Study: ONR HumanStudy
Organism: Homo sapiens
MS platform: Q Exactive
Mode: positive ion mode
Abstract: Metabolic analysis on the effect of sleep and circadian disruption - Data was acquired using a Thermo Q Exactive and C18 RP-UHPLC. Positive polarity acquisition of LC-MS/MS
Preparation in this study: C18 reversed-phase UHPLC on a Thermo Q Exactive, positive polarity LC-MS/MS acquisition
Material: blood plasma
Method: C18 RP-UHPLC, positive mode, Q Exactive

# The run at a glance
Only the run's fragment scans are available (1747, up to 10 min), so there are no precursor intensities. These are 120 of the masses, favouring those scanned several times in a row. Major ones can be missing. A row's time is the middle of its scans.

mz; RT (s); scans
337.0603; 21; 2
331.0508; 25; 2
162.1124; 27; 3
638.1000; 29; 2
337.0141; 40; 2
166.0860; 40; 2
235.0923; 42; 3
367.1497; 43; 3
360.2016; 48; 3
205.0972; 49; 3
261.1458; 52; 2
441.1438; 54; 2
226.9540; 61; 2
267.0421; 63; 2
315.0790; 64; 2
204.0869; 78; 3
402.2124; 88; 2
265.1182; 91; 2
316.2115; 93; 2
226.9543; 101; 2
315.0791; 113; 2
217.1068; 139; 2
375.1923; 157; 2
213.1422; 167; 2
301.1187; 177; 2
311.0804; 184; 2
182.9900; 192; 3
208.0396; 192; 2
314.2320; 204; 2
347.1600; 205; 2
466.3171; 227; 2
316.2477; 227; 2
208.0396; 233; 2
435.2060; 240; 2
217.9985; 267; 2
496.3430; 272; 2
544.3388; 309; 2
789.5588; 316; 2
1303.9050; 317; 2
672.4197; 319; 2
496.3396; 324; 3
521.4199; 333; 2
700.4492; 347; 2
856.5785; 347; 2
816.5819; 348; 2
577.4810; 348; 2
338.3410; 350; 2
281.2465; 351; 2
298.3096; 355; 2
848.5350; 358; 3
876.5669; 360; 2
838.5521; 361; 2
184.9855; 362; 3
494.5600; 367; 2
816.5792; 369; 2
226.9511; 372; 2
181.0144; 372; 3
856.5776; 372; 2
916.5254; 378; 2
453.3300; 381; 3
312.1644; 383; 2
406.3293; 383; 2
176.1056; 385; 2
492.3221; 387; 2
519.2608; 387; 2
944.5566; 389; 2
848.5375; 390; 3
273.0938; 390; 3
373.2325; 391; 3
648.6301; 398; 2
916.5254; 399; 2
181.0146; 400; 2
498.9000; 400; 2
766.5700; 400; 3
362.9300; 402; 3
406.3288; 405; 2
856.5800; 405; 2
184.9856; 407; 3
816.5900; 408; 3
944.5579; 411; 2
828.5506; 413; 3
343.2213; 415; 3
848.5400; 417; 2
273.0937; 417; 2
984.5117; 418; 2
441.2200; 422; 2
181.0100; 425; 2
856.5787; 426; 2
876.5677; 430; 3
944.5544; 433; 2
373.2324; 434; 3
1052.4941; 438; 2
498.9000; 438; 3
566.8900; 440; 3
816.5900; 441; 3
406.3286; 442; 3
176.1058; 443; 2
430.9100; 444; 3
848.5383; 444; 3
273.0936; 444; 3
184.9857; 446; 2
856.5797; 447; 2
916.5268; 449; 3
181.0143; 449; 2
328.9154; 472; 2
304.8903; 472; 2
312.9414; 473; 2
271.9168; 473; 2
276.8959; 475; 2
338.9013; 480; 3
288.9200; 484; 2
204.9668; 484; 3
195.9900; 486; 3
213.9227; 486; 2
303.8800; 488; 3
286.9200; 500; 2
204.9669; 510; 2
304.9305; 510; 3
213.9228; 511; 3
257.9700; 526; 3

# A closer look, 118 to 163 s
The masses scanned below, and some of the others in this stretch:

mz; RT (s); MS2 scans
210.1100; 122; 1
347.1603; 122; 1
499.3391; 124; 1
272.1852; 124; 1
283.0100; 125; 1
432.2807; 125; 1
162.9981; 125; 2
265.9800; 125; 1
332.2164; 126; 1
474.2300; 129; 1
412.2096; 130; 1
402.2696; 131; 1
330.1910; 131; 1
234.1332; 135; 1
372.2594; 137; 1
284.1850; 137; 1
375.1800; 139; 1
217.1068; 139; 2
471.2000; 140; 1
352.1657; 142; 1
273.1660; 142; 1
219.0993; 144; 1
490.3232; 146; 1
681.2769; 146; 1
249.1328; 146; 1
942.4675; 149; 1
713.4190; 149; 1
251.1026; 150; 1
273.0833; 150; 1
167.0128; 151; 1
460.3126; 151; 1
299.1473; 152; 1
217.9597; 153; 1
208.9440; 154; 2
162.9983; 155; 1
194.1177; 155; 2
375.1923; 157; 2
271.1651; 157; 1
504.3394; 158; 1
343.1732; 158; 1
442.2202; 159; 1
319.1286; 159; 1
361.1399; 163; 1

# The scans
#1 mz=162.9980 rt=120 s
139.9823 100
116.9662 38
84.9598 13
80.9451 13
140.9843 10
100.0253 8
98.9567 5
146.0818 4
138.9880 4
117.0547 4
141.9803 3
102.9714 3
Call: Likely inorganic or metal-containing ion. Confidence 0.80.

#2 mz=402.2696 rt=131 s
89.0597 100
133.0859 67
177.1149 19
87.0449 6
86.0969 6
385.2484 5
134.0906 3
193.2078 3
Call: Ion C17H40NO9+, likely [M+NH4]+ of C17H36O9; structure open. Confidence 0.98. Likely class: Organooxygen compounds.
Peak formulas, by exact mass:
  87.0449 C4H7O2+
  89.0597 C4H9O2+
  133.0859 C6H13O3+
  177.1149 C11H15NO+•
Structure candidates for C17H36O9 [M+NH4]+, most likely first:
  COCCOCCOCCOCCOCCOCCOCCOCCO 0.23
  OCCOCCOCCOCCCOCCOCCOCCOCCO (in silico) 0.06
  OCCOCCOCCCOCCOCCOCCOCCOCCO (in silico) 0.03
  none of these 0.68

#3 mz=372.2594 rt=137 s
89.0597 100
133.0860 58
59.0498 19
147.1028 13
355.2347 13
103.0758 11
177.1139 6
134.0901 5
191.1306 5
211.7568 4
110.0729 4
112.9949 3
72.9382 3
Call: Ion C16H38NO8+, likely [M+NH4]+ of C16H34O8; structure open. Confidence 0.99. Likely class: Organooxygen compounds.
Peak formulas, by exact mass:
  59.0498 C3H7O+
  89.0597 C4H9O2+
  103.0758 C5H11O2+
  133.0860 C6H13O3+
  147.1028 C7H15O3+
  355.2347 C16H35O8+ (NH3 lost)
Structure candidates for C16H34O8 [M+NH4]+, most likely first:
  COCCOCCOCCOCCOCCOCCOCCOC 0.08
  CC(O)COC(C)COCCOCCOCCOCCOCCO (in silico) 0.06
  OCCCOCCOCCOCCOCCOCCOCCCO 0.04
  none of these 0.82

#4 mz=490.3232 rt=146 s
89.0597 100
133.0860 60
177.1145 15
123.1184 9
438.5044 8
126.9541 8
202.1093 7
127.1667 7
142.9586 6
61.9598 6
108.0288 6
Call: Ion C21H48NO11+, likely [M+NH4]+ of C21H44O11; structure open. Confidence 0.96. Likely class: Organooxygen compounds.
Peak formulas, by exact mass:
  89.0597 C4H9O2+
  133.0860 C6H13O3+
  177.1145 C11H15NO+•

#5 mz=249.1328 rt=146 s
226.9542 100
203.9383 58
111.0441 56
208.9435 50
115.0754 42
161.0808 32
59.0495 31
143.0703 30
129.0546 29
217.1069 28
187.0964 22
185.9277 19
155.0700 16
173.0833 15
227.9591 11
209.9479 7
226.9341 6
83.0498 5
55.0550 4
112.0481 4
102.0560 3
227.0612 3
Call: Ion C11H21O6+, likely [M+H]+ of C11H20O6; structure open. Confidence 0.94.
Peak formulas, by exact mass:
  55.0550 C4H7+
  59.0495 C3H7O+
  83.0498 C5H7O+
  111.0441 C6H7O2+
  115.0754 C6H11O2+
  129.0546 C6H9O3+
  143.0703 C7H11O3+
  155.0700 C8H11O3+
  161.0808 C7H13O4+ (C4H8O2 lost)
  187.0964 C9H15O4+ (C2H6O2 lost)
  217.1069 C10H17O5+ (CH4O lost)
Structure candidates for C11H20O6 [M+H]+, most likely first:
  6-O-[2-(2-hydroxyethoxy)ethyl] 1-O-methyl hexanedioate, COC(=O)CCCCC(=O)OCCOCCO (in silico) 0.07
  O=C(O)CCCCCC(=O)OCCOCCO (in silico) 0.04
  COCCOC(=O)CCCCC(=O)OCCO (in silico) 0.03
  none of these 0.86

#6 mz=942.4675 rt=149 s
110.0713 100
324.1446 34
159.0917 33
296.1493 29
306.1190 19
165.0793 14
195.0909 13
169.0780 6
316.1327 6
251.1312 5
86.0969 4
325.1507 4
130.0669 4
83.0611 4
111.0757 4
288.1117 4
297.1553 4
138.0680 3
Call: [M+H]+ of C43H63N11O13; a weak lead is CC(C)CC(NC(=O)C(CC(C)C)NC(=O)C(CO)NC(=O)C(C)NC(=O)C(CO)NC(=O)C(CCC(=O)O)NC(=O)C(Cc1c[nH]c2ccccc12)NC(=O)C(N)Cc1cnc[nH]1)C(=O)O or something close to it. Confidence 0.67.
Peak formulas, by exact mass:
  83.0611 C4H7N2+
  86.0969 C5H12N+
  110.0713 C5H8N3+
  159.0917 C10H11N2+
  165.0793 C9H11NO2+•
  195.0909 C13H11N2+

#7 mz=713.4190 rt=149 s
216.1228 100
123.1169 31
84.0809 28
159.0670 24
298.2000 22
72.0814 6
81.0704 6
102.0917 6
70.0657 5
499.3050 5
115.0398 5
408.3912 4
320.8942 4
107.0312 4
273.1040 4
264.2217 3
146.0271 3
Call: Tentative composition C36H61N2O12+. Confidence 0.67.
Peak formulas, by exact mass:
  70.0657 C4H8N+
  72.0814 C4H10N+
  81.0704 C6H9+
  84.0809 C5H10N+
  102.0917 C5H12NO+
  115.0398 C5H7O3+
  123.1169 C9H15+
  159.0670 C10H9NO+•
  216.1228 C10H18NO4+
  298.2000 C16H28NO4+
  499.3050 C25H43N2O8+

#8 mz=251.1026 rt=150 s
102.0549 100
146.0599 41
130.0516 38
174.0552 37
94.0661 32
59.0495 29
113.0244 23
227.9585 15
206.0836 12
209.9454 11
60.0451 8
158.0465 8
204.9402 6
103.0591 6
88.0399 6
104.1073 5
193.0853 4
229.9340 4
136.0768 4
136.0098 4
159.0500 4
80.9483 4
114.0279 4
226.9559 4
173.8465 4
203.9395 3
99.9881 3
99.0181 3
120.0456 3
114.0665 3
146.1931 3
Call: Ion C12H15N2O4+, likely [M+H]+ of C12H14N2O4; structure open. Confidence 0.92. Likely class: Carboxylic acids and derivatives. This scan alone may not settle the call.
Peak formulas, by exact mass:
  59.0495 C3H7O+
  60.0451 C2H6NO+
  88.0399 C3H6NO2+
  94.0661 C6H8N+
  102.0549 C4H8NO2+
  113.0244 C5H5O3+
  130.0516 C8H6N2+•
  136.0768 C8H10NO+
  146.0599 C9H8NO+
  174.0552 C10H8NO2+ (C2H7NO2 lost)
  193.0853 C11H13O3+ (CH2N2O lost)
Structure candidates for C12H14N2O4 [M+H]+, most likely first:
  methyl 4-(2-aminophenyl)-2-formamido-4-oxobutanoate, COC(=O)C(CC(=O)c1ccccc1N)NC=O 0.31
  none of these 0.69

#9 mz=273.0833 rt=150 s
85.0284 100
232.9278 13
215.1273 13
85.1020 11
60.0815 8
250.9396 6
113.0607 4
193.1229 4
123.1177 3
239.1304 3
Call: Elutes with scan 8, and the two masses fit one molecule, C12H14N2O4, as [M+H]+ there and [M+Na]+ here. The ion is then C12H14N2NaO4+.
Peak formulas, by exact mass:
  60.0815 C3H10N+
  85.0284 C4H5O2+
  113.0607 C6H9O2+

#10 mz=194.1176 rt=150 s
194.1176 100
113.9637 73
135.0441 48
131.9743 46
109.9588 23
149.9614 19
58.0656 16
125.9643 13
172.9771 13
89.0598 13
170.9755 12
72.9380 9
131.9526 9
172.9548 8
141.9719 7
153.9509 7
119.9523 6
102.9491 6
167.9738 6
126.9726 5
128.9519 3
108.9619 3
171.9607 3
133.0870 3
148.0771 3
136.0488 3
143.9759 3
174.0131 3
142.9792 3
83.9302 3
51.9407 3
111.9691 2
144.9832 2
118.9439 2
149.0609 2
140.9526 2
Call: Tentative composition C11H16NO2+. Much of the strong signal is not assigned to this ion.

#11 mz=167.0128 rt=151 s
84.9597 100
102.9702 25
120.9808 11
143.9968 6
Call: Likely inorganic or metal-containing ion. Confidence 0.80.

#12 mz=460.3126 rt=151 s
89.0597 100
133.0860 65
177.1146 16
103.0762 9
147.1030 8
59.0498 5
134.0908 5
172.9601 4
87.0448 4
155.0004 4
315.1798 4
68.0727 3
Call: Ion C20H46NO10+, likely [M+NH4]+ of C20H42O10; structure open. Confidence 0.98. Likely class: Organooxygen compounds.
Peak formulas, by exact mass:
  59.0498 C3H7O+
  87.0448 C4H7O2+
  89.0597 C4H9O2+
  103.0762 C5H11O2+
  133.0860 C6H13O3+
  177.1146 C11H15NO+•
Structure candidates for C20H42O10 [M+NH4]+, most likely first:
  CC(O)COC(C)COCCOCCOCCOCCOCCOCCOCCO (in silico) 0.09
  CC(CO)OCC(C)OCCOCCOCCOCCOCCOCCOCCO (in silico) 0.06
  none of these 0.85

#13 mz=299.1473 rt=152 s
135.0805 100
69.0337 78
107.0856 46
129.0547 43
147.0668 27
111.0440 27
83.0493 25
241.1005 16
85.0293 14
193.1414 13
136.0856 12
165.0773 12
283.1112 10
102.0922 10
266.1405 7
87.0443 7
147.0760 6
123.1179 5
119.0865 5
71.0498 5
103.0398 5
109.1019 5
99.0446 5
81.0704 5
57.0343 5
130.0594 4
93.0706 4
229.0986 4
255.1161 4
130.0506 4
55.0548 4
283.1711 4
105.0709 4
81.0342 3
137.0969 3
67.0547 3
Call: Tentative composition C15H23O6+. This scan alone may not settle the call. Confidence 0.55.
Peak formulas, by exact mass:
  57.0343 C3H5O+
  69.0337 C4H5O+
  71.0498 C4H7O+
  81.0704 C6H9+
  83.0493 C5H7O+
  85.0293 C4H5O2+
  87.0443 C4H7O2+
  93.0706 C7H9+
  99.0446 C5H7O2+
  103.0398 C4H7O3+
  107.0856 C8H11+
  109.1019 C8H13+
  111.0440 C6H7O2+
  119.0865 C9H11+
  123.1179 C9H15+
  129.0547 C6H9O3+
  135.0805 C9H11O+

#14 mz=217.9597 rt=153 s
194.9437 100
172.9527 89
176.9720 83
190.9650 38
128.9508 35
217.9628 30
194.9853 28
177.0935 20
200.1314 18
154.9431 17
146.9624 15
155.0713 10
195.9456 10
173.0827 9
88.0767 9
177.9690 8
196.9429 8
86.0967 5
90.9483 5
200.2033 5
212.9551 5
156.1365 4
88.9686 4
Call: Likely inorganic or metal-containing ion. Confidence 0.80.

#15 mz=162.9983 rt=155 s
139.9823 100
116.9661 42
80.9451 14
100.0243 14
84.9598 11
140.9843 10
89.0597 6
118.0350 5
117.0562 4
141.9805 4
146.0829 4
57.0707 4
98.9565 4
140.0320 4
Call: Likely inorganic or metal-containing ion. Confidence 0.80.

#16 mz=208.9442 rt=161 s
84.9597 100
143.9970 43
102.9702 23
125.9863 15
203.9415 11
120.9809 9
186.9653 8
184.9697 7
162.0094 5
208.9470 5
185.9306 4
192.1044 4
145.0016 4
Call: Likely inorganic or metal-containing ion. Confidence 0.80.

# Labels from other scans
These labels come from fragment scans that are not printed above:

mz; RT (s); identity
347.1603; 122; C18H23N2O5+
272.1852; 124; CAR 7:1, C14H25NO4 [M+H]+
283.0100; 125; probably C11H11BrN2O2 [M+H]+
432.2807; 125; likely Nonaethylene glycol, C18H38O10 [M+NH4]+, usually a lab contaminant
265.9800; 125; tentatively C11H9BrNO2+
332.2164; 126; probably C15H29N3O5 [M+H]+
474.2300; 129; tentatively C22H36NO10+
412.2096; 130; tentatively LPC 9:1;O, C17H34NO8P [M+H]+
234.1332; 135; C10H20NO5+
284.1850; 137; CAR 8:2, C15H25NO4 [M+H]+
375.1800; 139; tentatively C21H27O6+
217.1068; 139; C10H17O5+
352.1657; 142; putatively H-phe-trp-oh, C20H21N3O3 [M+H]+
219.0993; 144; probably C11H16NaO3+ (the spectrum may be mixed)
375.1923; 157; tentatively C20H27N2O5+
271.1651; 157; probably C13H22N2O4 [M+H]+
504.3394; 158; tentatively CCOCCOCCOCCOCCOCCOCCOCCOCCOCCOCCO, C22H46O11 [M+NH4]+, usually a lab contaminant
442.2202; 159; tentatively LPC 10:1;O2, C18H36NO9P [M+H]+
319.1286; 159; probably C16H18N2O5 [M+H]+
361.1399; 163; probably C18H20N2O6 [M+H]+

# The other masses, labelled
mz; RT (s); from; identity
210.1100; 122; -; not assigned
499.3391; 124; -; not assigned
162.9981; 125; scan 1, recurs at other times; probably an inorganic or metal-containing ion (perhaps background, or a peak's tail)
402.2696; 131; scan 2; probably C17H36O9 [M+NH4]+
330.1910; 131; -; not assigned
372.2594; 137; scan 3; probably C16H34O8 [M+NH4]+
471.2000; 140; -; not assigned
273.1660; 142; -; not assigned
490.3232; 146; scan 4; probably C21H44O11 [M+NH4]+
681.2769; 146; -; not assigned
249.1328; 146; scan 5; probably C11H20O6 [M+H]+
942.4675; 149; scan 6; tentatively CC(C)CC(NC(=O)C(CC(C)C)NC(=O)C(CO)NC(=O)C(C)NC(=O)C(CO)NC(=O)C(CCC(=O)O)NC(=O)C(Cc1c[nH]c2ccccc12)NC(=O)C(N)Cc1cnc[nH]1)C(=O)O or an isomer, C43H63N11O13 [M+H]+
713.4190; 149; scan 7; tentatively C36H61N2O12+
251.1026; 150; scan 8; probably C12H14N2O4 [M+H]+
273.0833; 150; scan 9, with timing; probably [M+Na]+ of the molecule that gives 251.1026 (C12H14N2O4)
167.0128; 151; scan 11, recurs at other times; probably an inorganic or metal-containing ion (perhaps background, or a peak's tail)
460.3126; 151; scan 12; probably C20H42O10 [M+NH4]+
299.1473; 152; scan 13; tentatively C15H23O6+
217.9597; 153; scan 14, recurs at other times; probably an inorganic or metal-containing ion (perhaps background, or a peak's tail)
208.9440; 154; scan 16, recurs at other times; probably an inorganic or metal-containing ion (perhaps background, or a peak's tail)
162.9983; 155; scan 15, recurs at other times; probably an inorganic or metal-containing ion (perhaps background, or a peak's tail)
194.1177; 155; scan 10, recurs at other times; tentatively C11H16NO2+ (the spectrum may be mixed) (perhaps background, or a peak's tail)
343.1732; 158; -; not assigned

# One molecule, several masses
- At 150 s, 2 masses probably come from one molecule, C12H14N2O4: 251.1026 [M+H]+ and 273.0833 [M+Na]+.